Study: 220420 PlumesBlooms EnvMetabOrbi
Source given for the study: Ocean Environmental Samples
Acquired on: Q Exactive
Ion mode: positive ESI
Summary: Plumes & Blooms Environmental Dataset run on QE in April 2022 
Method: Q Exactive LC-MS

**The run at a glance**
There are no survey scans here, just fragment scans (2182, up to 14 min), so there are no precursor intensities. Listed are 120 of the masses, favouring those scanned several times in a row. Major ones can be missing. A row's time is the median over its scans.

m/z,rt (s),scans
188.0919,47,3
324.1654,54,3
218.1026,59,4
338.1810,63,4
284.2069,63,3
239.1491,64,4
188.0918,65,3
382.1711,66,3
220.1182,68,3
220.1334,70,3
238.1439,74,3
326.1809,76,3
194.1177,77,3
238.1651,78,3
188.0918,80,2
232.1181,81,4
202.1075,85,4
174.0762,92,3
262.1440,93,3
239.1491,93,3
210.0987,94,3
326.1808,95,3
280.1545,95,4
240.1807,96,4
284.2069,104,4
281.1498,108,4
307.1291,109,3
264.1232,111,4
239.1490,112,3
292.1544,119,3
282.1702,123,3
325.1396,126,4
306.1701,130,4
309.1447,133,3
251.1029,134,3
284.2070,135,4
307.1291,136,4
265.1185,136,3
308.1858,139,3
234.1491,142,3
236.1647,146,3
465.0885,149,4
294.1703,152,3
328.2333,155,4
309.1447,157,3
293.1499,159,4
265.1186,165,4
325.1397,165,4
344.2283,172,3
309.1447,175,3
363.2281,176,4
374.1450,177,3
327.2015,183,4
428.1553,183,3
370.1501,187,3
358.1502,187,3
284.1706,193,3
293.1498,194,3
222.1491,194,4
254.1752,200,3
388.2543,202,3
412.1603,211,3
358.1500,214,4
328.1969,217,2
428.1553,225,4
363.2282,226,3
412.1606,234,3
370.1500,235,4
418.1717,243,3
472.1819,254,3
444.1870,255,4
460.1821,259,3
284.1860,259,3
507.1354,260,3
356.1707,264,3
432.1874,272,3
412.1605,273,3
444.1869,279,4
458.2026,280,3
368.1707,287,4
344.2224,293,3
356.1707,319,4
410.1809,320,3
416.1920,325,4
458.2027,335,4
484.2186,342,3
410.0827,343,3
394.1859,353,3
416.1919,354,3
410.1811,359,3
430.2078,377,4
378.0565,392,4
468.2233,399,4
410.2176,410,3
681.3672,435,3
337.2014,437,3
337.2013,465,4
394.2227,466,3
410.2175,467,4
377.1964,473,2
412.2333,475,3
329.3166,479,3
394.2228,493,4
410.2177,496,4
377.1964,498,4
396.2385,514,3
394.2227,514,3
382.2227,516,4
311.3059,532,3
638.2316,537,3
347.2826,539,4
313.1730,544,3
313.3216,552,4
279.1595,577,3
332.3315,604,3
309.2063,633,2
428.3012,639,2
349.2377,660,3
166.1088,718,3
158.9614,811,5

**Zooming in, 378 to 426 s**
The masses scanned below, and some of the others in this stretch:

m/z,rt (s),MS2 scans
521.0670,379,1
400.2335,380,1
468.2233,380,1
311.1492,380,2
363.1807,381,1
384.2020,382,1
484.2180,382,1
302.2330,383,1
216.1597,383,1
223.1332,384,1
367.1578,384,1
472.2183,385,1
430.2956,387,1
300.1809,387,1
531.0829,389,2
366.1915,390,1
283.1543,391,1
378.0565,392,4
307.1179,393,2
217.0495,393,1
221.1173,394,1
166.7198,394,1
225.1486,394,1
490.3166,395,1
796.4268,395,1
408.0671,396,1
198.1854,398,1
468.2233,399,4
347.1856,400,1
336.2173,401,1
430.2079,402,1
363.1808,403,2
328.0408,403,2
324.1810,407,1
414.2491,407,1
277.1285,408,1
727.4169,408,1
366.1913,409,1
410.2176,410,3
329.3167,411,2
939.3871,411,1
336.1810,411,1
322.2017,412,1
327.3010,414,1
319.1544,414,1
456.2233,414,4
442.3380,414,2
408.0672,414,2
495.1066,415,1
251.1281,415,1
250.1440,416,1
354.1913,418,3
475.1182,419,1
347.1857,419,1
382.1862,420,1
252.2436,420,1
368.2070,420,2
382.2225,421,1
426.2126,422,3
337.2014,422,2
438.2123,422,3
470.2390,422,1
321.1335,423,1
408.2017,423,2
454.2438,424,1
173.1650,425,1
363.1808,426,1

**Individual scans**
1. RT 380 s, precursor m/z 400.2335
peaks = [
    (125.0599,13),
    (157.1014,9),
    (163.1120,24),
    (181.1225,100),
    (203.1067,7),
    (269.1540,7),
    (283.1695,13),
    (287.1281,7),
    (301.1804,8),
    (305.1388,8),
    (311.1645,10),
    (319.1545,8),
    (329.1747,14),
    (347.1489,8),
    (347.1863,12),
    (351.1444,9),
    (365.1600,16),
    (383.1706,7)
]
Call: Ion C20H34NO7+, likely [M+NH4]+ of C20H30O7; structure open. (p = 0.94).
Fragment ions:
  125.0599 C7H9O2+
  157.1014 C12H13+
  163.1120 C11H15O+
  181.1225 C11H17O2+
  203.1067 C13H15O2+
  269.1540 C18H21O2+
  283.1695 C19H23O2+
  287.1281 C17H19O4+
  301.1804 C19H25O3+
  305.1388 C17H21O5+
  311.1645 C20H23O3+
  319.1545 C18H23O5+
  329.1747 C20H25O4+
  347.1863 C20H27O5+ (2 H2O + NH3 lost)

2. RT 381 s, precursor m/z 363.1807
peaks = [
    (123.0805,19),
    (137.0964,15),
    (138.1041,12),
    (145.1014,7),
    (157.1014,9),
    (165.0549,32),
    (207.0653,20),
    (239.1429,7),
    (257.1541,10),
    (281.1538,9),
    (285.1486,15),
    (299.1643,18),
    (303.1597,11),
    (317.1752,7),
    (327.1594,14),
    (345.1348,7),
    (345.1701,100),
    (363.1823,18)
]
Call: Composition C20H27O6+; not identified further. (p = 1.00).
Fragment ions:
  123.0805 C8H11O+
  137.0964 C9H13O+
  145.1014 C11H13+
  157.1014 C12H13+
  165.0549 C9H9O3+
  207.0653 C11H11O4+
  239.1429 C17H19O+
  257.1541 C17H21O2+
  281.1538 C19H21O2+
  285.1486 C18H21O3+ (C2H6O3 lost)
  299.1643 C19H23O3+ (CH2O2 + H2O lost)
  303.1597 C18H23O4+ (C2H4O2 lost)
  317.1752 C19H25O4+ (CH2O2 lost)
  327.1594 C20H23O4+ (2 H2O lost)
  345.1701 C20H25O5+ (H2O lost)
  363.1823 precursor

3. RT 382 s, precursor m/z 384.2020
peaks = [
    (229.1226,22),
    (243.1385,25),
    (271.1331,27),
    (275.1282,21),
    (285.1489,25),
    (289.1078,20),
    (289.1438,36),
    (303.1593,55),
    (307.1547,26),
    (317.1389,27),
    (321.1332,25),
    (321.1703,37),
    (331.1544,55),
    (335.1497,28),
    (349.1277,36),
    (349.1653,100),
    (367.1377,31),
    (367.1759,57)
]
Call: Ion C19H30NO7+, likely [M+NH4]+ of C19H26O7; structure open. (p = 0.98).
Fragment ions:
  243.1385 C16H19O2+
  271.1331 C17H19O3+
  275.1282 C16H19O4+
  285.1489 C18H21O3+
  289.1078 C16H17O5+
  289.1438 C17H21O4+
  303.1593 C18H23O4+
  307.1547 C17H23O5+ (C2H7NO2 lost)
  317.1389 C18H21O5+
  321.1332 C17H21O6+
  321.1703 C18H25O5+ (CH5NO2 lost)
  331.1544 C19H23O5+ (2 H2O + NH3 lost)
  335.1497 C18H23O6+
  349.1653 C19H25O6+ (H2O + NH3 lost)
  367.1759 C19H27O7+ (NH3 lost)

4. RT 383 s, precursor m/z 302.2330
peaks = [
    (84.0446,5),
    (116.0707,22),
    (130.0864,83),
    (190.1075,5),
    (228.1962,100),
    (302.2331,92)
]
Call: Composition C16H32NO4+; not identified further. (p = 1.00).
Fragment ions:
  84.0446 C4H6NO+
  116.0707 C5H10NO2+
  130.0864 C6H12NO2+
  190.1075 C8H16NO4+
  228.1962 C13H26NO2+ (C3H6O2 lost)
  302.2331 precursor

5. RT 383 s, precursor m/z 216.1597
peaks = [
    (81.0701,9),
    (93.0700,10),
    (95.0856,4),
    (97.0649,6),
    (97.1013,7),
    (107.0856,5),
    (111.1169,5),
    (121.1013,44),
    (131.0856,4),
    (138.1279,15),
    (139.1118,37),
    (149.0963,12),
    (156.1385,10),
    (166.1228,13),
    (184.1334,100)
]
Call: Ion C11H22NO3+, likely [M+H]+ of C11H21NO3; structure open. (p = 1.00). Likely class: Fatty Acyls.
Fragment ions:
  81.0701 C6H9+
  93.0700 C7H9+
  95.0856 C7H11+
  97.0649 C6H9O+
  97.1013 C7H13+
  107.0856 C8H11+
  111.1169 C8H15+
  121.1013 C9H13+
  131.0856 C10H11+
  138.1279 C9H16N+ (C2H6O3 lost)
  139.1118 C9H15O+ (C2H7NO2 lost)
  149.0963 C10H13O+
  156.1385 C9H18NO+ (C2H4O2 lost)
  166.1228 C10H16NO+
  184.1334 C10H18NO2+ (CH4O lost)

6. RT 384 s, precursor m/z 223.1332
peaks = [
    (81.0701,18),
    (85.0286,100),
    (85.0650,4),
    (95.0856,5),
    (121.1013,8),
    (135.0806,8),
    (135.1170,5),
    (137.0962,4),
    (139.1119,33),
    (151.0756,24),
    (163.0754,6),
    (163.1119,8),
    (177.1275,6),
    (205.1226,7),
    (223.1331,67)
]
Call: Composition C13H19O3+; not identified further. (p = 1.00).
Fragment ions:
  81.0701 C6H9+
  85.0286 C4H5O2+
  85.0650 C5H9O+
  95.0856 C7H11+
  121.1013 C9H13+
  135.0806 C9H11O+ (C4H8O2 lost)
  135.1170 C10H15+ (C3H4O3 lost)
  137.0962 C9H13O+ (C4H6O2 lost)
  139.1119 C9H15O+ (C4H4O2 lost)
  151.0756 C9H11O2+ (C4H8O lost)
  163.0754 C10H11O2+ (C3H8O lost)
  163.1119 C11H15O+ (C2H4O2 lost)
  177.1275 C12H17O+ (CH2O2 lost)
  205.1226 C13H17O2+ (H2O lost)
  223.1331 precursor

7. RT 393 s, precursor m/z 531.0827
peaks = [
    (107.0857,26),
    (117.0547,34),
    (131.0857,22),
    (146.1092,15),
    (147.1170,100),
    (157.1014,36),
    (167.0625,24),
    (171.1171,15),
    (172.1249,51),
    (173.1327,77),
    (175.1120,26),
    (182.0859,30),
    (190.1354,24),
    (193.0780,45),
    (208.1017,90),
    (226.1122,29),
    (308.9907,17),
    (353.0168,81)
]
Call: Low-mass fragments fit 173.1327 C13H17+, 171.1171 C13H15+, 157.1014 C12H13+, 147.1170 C11H15+, 131.0857 C10H11+, 117.0547 C5H9O3+, 107.0857 C8H11+. No confident formula. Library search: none.

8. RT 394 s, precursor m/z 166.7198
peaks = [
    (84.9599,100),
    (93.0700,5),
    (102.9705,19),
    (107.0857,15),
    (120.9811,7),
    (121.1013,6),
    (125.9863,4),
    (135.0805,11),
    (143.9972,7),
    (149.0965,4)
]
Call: No confident formula. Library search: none.

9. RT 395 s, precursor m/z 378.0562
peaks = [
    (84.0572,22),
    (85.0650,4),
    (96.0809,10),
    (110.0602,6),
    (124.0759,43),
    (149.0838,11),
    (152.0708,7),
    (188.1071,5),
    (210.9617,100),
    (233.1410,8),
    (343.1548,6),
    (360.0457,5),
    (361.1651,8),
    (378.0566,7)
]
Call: Low-mass fragments fit 152.0708 C8H10NO2+, 124.0759 C7H10NO+, 110.0602 C6H8NO+, 96.0809 C6H10N+. Ranked ion formulas (unconfirmed): C18H17ClNO4S+ 0.31. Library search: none.

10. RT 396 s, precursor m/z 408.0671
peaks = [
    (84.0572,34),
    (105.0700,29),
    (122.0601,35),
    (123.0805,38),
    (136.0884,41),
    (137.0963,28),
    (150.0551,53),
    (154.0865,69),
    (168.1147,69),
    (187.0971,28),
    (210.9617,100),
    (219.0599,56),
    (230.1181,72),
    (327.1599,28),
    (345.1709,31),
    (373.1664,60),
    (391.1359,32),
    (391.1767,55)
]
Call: Low-mass fragments fit 154.0865 C8H12NO2+, 137.0963 C9H13O+, 123.0805 C8H11O+, 122.0601 C7H8NO+, 105.0700 C8H9+. Ranked ion formulas (unconfirmed): C19H19ClNO5S+ 0.16. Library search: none.

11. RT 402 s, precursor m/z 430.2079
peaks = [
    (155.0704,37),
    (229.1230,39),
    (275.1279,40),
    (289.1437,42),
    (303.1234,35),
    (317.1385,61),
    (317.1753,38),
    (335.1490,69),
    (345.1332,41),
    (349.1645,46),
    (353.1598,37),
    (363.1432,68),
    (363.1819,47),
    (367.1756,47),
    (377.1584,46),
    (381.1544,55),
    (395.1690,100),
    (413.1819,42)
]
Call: Ion C20H32NO9+, likely [M+NH4]+ of C20H28O9; structure open. (p = 0.93).
Fragment ions:
  155.0704 C8H11O3+
  229.1230 C15H17O2+
  289.1437 C17H21O4+
  303.1234 C17H19O5+
  317.1385 C18H21O5+
  317.1753 C19H25O4+
  335.1490 C18H23O6+
  345.1332 C19H21O6+
  349.1645 C19H25O6+
  353.1598 C18H25O7+ (C2H7NO2 lost)
  367.1756 C19H27O7+ (CH5NO2 lost)
  381.1544 C19H25O8+
  413.1819 C20H29O9+ (NH3 lost)

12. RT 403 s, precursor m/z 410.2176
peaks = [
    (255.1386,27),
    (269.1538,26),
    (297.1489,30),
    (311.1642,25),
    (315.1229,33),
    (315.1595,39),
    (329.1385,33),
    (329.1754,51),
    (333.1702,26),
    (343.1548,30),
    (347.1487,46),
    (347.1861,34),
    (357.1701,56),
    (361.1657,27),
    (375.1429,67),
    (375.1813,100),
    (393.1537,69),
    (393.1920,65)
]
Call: Precursor loses NH3 to 393.1920, H2O + NH3 to 375.1813. No confident formula. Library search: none.

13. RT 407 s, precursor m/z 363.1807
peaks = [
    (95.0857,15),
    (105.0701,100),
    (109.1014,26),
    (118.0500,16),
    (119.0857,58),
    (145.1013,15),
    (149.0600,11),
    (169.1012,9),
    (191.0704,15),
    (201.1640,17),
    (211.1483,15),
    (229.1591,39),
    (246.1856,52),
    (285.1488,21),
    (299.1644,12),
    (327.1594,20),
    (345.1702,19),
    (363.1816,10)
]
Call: Ion C20H27O6+, likely [M+H]+ of C20H26O6; structure open. (p = 0.81).
Fragment ions:
  95.0857 C7H11+
  105.0701 C8H9+
  109.1014 C8H13+
  119.0857 C9H11+
  145.1013 C11H13+
  149.0600 C9H9O2+
  169.1012 C13H13+
  191.0704 C11H11O3+
  201.1640 C15H21+
  211.1483 C16H19+
  229.1591 C16H21O+
  285.1488 C18H21O3+ (C2H6O3 lost)
  299.1644 C19H23O3+ (CH2O2 + H2O lost)
  327.1594 C20H23O4+ (2 H2O lost)
  345.1702 C20H25O5+ (H2O lost)
  363.1816 precursor

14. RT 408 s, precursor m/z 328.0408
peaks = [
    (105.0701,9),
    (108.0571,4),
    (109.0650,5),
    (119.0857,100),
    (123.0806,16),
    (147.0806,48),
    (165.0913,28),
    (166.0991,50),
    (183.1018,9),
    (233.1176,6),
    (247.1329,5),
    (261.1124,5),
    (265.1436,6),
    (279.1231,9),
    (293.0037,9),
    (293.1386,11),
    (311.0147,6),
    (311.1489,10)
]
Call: Low-mass fragments fit 123.0806 C8H11O+, 119.0857 C9H11+, 109.0650 C7H9O+, 105.0701 C8H9+. Ranked ion formulas (unconfirmed): C14H15ClNO4S+ 0.42. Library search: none.

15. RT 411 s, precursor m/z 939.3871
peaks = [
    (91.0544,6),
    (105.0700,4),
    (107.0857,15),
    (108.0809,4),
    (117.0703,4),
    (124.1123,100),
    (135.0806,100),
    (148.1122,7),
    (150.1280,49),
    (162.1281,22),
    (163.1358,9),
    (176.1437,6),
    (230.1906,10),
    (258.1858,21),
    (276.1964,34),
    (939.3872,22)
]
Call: Low-mass fragments fit 162.1281 C11H16N+, 150.1280 C10H16N+, 148.1122 C10H14N+, 135.0806 C9H11O+, 124.1123 C8H14N+, 107.0857 C8H11+, 91.0544 C7H7+. No confident formula. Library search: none.

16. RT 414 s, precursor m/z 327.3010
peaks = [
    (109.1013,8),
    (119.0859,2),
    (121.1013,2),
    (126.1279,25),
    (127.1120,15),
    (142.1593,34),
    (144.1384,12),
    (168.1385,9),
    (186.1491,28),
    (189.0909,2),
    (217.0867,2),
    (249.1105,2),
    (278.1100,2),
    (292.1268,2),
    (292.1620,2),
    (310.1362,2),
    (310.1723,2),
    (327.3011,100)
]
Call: Ion formula probably C19H39N2O2+. (p = 0.75).
Fragment ions:
  109.1013 C8H13+
  119.0859 C9H11+
  121.1013 C9H13+
  126.1279 C8H16N+
  127.1120 C8H15O+
  142.1593 C9H20N+
  144.1384 C8H18NO+
  168.1385 C10H18NO+
  186.1491 C10H20NO2+
  327.3011 precursor

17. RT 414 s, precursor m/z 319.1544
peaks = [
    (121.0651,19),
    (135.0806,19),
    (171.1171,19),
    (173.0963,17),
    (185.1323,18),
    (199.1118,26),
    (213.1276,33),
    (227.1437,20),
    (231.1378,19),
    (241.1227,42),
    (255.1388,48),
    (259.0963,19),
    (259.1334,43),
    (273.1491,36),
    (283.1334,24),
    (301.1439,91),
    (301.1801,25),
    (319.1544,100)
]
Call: Composition C18H23O5+; not identified further. (p = 1.00).
Fragment ions:
  121.0651 C8H9O+
  135.0806 C9H11O+
  171.1171 C13H15+
  173.0963 C12H13O+
  185.1323 C14H17+
  199.1118 C14H15O+
  213.1276 C15H17O+
  227.1437 C16H19O+ (C2H4O4 lost)
  231.1378 C15H19O2+ (C3H4O3 lost)
  241.1227 C16H17O2+ (C2H6O3 lost)
  255.1388 C17H19O2+ (CH2O2 + H2O lost)
  259.0963 C15H15O4+ (C3H8O lost)
  259.1334 C16H19O3+ (C2H4O2 lost)
  273.1491 C17H21O3+ (CH2O2 lost)
  283.1334 C18H19O3+ (2 H2O lost)
  301.1439 C18H21O4+ (H2O lost)
  319.1544 precursor

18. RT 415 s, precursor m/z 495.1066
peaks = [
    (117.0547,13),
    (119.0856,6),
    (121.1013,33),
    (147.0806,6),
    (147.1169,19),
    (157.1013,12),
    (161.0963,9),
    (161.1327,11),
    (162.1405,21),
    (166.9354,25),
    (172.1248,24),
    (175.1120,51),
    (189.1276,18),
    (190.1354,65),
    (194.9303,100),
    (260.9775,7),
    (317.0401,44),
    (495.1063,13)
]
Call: Low-mass fragments fit 161.1327 C12H17+, 157.1013 C12H13+, 147.1169 C11H15+, 121.1013 C9H13+, 119.0856 C9H11+, 117.0547 C5H9O3+. No confident formula. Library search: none.

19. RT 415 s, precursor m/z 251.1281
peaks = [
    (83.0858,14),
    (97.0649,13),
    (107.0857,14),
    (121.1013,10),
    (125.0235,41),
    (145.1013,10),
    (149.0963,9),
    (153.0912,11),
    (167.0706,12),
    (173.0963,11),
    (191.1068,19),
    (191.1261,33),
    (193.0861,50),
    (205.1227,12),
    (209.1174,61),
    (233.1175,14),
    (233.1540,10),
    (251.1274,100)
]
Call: Composition C14H19O4+; not identified further. (p = 1.00).
Fragment ions:
  83.0858 C6H11+
  97.0649 C6H9O+
  107.0857 C8H11+
  121.1013 C9H13+
  125.0235 C6H5O3+
  145.1013 C11H13+
  149.0963 C10H13O+
  153.0912 C9H13O2+ (C5H6O2 lost)
  167.0706 C9H11O3+ (C5H8O lost)
  173.0963 C12H13O+ (C2H6O3 lost)
  191.1068 C12H15O2+ (C2H4O2 lost)
  193.0861 C11H13O3+ (C3H6O lost)
  205.1227 C13H17O2+ (CH2O2 lost)
  209.1174 C12H17O3+ (C2H2O lost)
  233.1175 C14H17O3+ (H2O lost)
  251.1274 precursor

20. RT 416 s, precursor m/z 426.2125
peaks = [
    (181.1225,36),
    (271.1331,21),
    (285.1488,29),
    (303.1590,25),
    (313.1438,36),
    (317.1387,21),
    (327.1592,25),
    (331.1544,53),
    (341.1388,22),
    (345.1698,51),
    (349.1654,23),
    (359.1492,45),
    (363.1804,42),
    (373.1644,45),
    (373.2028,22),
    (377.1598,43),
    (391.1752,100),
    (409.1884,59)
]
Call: Ion C21H32NO8+, likely [M+NH4]+ of C21H28O8; structure open. (p = 0.96).
Fragment ions:
  181.1225 C11H17O2+
  285.1488 C18H21O3+
  303.1590 C18H23O4+
  313.1438 C19H21O4+
  317.1387 C18H21O5+
  327.1592 C20H23O4+
  331.1544 C19H23O5+
  341.1388 C20H21O5+
  345.1698 C20H25O5+
  349.1654 C19H25O6+ (C2H7NO2 lost)
  359.1492 C20H23O6+
  363.1804 C20H27O6+ (CH5NO2 lost)
  373.1644 C21H25O6+ (2 H2O + NH3 lost)
  377.1598 C20H25O7+
  391.1752 C21H27O7+ (H2O + NH3 lost)

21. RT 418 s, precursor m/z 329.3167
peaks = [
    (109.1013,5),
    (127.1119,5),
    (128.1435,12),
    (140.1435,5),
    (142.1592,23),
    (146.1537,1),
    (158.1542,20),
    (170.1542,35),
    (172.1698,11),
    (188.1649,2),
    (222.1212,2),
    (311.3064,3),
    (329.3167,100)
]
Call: Composition C19H41N2O2+; not identified further. (p = 0.96).
Fragment ions:
  109.1013 C8H13+
  127.1119 C8H15O+
  128.1435 C8H18N+
  140.1435 C9H18N+
  142.1592 C9H20N+
  146.1537 C8H20NO+
  158.1542 C9H20NO+
  170.1542 C10H20NO+
  172.1698 C10H22NO+
  188.1649 C10H22NO2+
  311.3064 C19H39N2O+ (H2O lost)
  329.3167 precursor

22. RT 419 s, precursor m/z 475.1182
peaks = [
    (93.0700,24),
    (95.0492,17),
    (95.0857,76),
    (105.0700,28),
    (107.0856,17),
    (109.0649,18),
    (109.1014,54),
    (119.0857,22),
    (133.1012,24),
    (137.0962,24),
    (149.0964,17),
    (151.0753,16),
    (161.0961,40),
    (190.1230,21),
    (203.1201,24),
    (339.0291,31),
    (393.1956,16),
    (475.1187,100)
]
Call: Low-mass fragments fit 149.0964 C10H13O+, 137.0962 C9H13O+, 133.1012 C10H13+, 119.0857 C9H11+, 109.1014 C8H13+, 109.0649 C7H9O+, 107.0856 C8H11+, 105.0700 C8H9+, 95.0857 C7H11+, 95.0492 C6H7O+, 93.0700 C7H9+. No confident formula. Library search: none.

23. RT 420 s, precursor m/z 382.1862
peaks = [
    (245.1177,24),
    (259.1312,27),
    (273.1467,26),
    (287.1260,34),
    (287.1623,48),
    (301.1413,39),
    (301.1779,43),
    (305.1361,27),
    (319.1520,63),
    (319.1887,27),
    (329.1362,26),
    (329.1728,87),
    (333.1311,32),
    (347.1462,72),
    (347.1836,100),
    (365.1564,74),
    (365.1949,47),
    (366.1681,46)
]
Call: Composition C19H28NO7+; not identified further. A better scan would help confirm this.

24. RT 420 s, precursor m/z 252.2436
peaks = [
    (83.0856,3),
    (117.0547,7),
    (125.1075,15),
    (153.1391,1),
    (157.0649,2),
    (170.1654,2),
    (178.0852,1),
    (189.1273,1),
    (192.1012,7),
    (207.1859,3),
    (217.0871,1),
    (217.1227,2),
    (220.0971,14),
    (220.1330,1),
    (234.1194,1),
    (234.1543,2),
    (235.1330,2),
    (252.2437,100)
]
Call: Ion formula probably C15H30N3+.

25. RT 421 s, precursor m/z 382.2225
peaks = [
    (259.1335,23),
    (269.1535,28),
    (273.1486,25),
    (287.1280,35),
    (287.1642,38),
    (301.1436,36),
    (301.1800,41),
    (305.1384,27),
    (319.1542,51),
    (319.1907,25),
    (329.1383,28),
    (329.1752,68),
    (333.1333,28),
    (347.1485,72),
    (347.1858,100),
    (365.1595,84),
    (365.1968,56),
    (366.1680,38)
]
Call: Ion C20H32NO6+, likely [M+NH4]+ of C20H28O6; structure open. (p = 0.95).
Fragment ions:
  269.1535 C18H21O2+
  273.1486 C17H21O3+
  287.1280 C17H19O4+
  287.1642 C18H23O3+
  301.1436 C18H21O4+
  301.1800 C19H25O3+
  305.1384 C17H21O5+
  319.1542 C18H23O5+
  319.1907 C19H27O4+ (CH5NO2 lost)
  329.1752 C20H25O4+ (2 H2O + NH3 lost)
  347.1858 C20H27O5+ (H2O + NH3 lost)
  365.1968 C20H29O6+ (NH3 lost)

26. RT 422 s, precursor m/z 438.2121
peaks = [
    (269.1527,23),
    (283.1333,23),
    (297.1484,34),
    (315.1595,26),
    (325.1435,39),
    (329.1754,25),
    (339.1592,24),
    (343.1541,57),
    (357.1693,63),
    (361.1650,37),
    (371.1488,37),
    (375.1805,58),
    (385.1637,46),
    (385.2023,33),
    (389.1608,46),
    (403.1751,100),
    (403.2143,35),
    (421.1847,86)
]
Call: Ion C22H32NO8+, likely [M+NH4]+ of C22H28O8; structure open. (p = 0.93).
Fragment ions:
  297.1484 C19H21O3+
  315.1595 C19H23O4+
  325.1435 C20H21O4+
  329.1754 C20H25O4+
  339.1592 C21H23O4+
  343.1541 C20H23O5+
  357.1693 C21H25O5+
  361.1650 C20H25O6+ (C2H7NO2 lost)
  371.1488 C21H23O6+
  375.1805 C21H27O6+ (CH5NO2 lost)
  389.1608 C21H25O7+
  403.1751 C22H27O7+ (H2O + NH3 lost)

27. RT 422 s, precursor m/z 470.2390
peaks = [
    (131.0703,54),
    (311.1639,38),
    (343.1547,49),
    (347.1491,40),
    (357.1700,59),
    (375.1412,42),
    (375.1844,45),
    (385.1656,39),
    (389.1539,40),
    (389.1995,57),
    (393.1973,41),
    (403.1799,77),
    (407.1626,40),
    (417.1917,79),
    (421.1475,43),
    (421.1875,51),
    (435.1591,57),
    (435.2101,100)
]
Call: Ion C23H36NO9+, likely [M+NH4]+ of C23H32O9; structure open.

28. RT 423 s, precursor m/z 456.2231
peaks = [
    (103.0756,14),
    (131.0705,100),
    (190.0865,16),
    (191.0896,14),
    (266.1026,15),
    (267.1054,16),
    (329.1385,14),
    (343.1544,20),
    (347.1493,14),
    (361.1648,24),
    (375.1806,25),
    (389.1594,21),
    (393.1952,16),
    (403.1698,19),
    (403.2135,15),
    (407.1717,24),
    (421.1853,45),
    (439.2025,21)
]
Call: Ion C22H34NO9+, likely [M+NH4]+ of C22H30O9; structure open. (p = 0.95).
Fragment ions:
  103.0756 C5H11O2+
  131.0705 C6H11O3+
  190.0865 C11H12NO2+
  266.1026 C13H16NO5+
  329.1385 C19H21O5+
  343.1544 C20H23O5+
  347.1493 C19H23O6+
  361.1648 C20H25O6+
  375.1806 C21H27O6+
  389.1594 C21H25O7+
  407.1717 C21H27O8+
  421.1853 C22H29O8+ (H2O + NH3 lost)

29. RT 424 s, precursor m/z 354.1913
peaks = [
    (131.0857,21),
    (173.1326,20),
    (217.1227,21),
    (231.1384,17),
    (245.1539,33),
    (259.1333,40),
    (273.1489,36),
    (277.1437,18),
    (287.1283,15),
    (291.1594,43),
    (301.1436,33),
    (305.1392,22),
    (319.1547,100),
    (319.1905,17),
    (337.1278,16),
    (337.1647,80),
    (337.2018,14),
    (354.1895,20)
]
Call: Ion C18H28NO6+, likely [M+NH4]+ of C18H24O6; structure open. (p = 0.99).
Fragment ions:
  131.0857 C10H11+
  173.1326 C13H17+
  217.1227 C14H17O2+
  231.1384 C15H19O2+
  245.1539 C16H21O2+
  259.1333 C16H19O3+
  273.1489 C17H21O3+
  277.1437 C16H21O4+ (C2H7NO2 lost)
  287.1283 C17H19O4+
  291.1594 C17H23O4+ (CH5NO2 lost)
  301.1436 C18H21O4+ (2 H2O + NH3 lost)
  305.1392 C17H21O5+
  319.1547 C18H23O5+ (H2O + NH3 lost)
  337.1647 C18H25O6+ (NH3 lost)
  354.1895 precursor

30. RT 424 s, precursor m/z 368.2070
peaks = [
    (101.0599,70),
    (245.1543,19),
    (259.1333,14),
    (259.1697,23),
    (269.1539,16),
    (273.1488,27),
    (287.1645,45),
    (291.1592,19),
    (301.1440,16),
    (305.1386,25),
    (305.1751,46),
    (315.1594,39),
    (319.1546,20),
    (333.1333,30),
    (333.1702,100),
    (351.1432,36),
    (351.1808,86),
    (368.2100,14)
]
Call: Ion C19H30NO6+, likely [M+NH4]+ of C19H26O6; structure open. (p = 0.97).
Fragment ions:
  101.0599 C5H9O2+
  245.1543 C16H21O2+
  259.1333 C16H19O3+
  259.1697 C17H23O2+
  269.1539 C18H21O2+
  273.1488 C17H21O3+
  287.1645 C18H23O3+
  291.1592 C17H23O4+ (C2H7NO2 lost)
  301.1440 C18H21O4+
  305.1386 C17H21O5+
  305.1751 C18H25O4+ (CH5NO2 lost)
  315.1594 C19H23O4+ (2 H2O + NH3 lost)
  319.1546 C18H23O5+
  333.1702 C19H25O5+ (H2O + NH3 lost)
  351.1808 C19H27O6+ (NH3 lost)
  368.2100 precursor

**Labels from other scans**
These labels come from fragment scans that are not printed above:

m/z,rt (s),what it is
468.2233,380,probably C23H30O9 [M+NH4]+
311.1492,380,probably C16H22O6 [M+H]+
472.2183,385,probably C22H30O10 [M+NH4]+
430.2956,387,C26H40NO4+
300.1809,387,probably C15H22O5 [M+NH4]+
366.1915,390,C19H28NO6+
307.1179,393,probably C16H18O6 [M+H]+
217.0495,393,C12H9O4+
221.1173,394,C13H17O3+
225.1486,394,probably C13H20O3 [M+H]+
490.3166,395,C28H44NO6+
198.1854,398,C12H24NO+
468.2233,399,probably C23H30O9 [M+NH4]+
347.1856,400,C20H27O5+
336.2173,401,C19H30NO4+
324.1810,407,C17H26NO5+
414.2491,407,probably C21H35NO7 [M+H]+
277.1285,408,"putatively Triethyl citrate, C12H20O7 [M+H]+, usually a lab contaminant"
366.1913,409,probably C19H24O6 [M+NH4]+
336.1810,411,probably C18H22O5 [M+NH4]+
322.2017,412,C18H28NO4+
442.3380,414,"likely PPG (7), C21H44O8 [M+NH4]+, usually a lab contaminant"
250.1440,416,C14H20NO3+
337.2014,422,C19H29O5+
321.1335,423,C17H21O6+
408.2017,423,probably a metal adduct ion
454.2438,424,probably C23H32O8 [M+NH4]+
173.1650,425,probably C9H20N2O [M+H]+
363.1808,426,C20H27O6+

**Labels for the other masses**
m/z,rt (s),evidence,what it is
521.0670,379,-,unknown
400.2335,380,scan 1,probably C20H30O7 [M+NH4]+
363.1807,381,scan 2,C20H27O6+
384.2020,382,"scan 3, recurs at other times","probably C19H26O7 [M+NH4]+ (perhaps background, or a peak's tail)"
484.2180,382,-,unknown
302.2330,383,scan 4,C16H32NO4+
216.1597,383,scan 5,probably C11H21NO3 [M+H]+
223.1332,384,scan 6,C13H19O3+
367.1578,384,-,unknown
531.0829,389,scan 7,unknown
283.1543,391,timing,probably [M+H]+ of the molecule that gives 300.1809 (C15H22O5)
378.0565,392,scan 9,unknown
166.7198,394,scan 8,unknown
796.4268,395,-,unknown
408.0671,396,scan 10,unknown
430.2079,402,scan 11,probably C20H28O9 [M+NH4]+
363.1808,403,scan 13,probably C20H26O6 [M+H]+
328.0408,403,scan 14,unknown
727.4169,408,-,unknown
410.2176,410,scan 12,unknown
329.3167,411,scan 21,C19H41N2O2+
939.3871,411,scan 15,unknown
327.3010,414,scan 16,tentatively C19H39N2O2+
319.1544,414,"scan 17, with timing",probably [M+H]+ of the molecule that gives 336.1810 (C18H22O5)
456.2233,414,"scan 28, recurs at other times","probably C22H30O9 [M+NH4]+ (perhaps background, or a peak's tail)"
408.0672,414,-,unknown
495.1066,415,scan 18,unknown
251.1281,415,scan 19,C14H19O4+
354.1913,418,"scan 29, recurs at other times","probably C18H24O6 [M+NH4]+ (perhaps background, or a peak's tail)"
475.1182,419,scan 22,unknown
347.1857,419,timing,probably [M+H-H2O]+ of the molecule that gives 382.2225 (C20H28O6)
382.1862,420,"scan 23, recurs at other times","probably C19H28NO7+ (perhaps background, or a peak's tail)"
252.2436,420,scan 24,tentatively C15H30N3+
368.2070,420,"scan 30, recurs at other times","probably C19H26O6 [M+NH4]+ (perhaps background, or a peak's tail)"
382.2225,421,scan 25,probably C20H28O6 [M+NH4]+
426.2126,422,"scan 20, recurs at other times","probably C21H28O8 [M+NH4]+ (perhaps background, or a peak's tail)"
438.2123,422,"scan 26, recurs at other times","probably C22H28O8 [M+NH4]+ (perhaps background, or a peak's tail)"
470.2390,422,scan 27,probably C23H32O9 [M+NH4]+

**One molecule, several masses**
- At 387 s, 2 masses probably come from one molecule, C15H22O5: 300.1809 [M+NH4]+ and 283.1543 [M+H]+.
- At 411 s, 2 masses probably come from one molecule, C18H22O5: 336.1810 [M+NH4]+ and 319.1544 [M+H]+.
- At 421 s, 2 masses probably come from one molecule, C20H28O6: 382.2225 [M+NH4]+ and 347.1857 [M+H-H2O]+.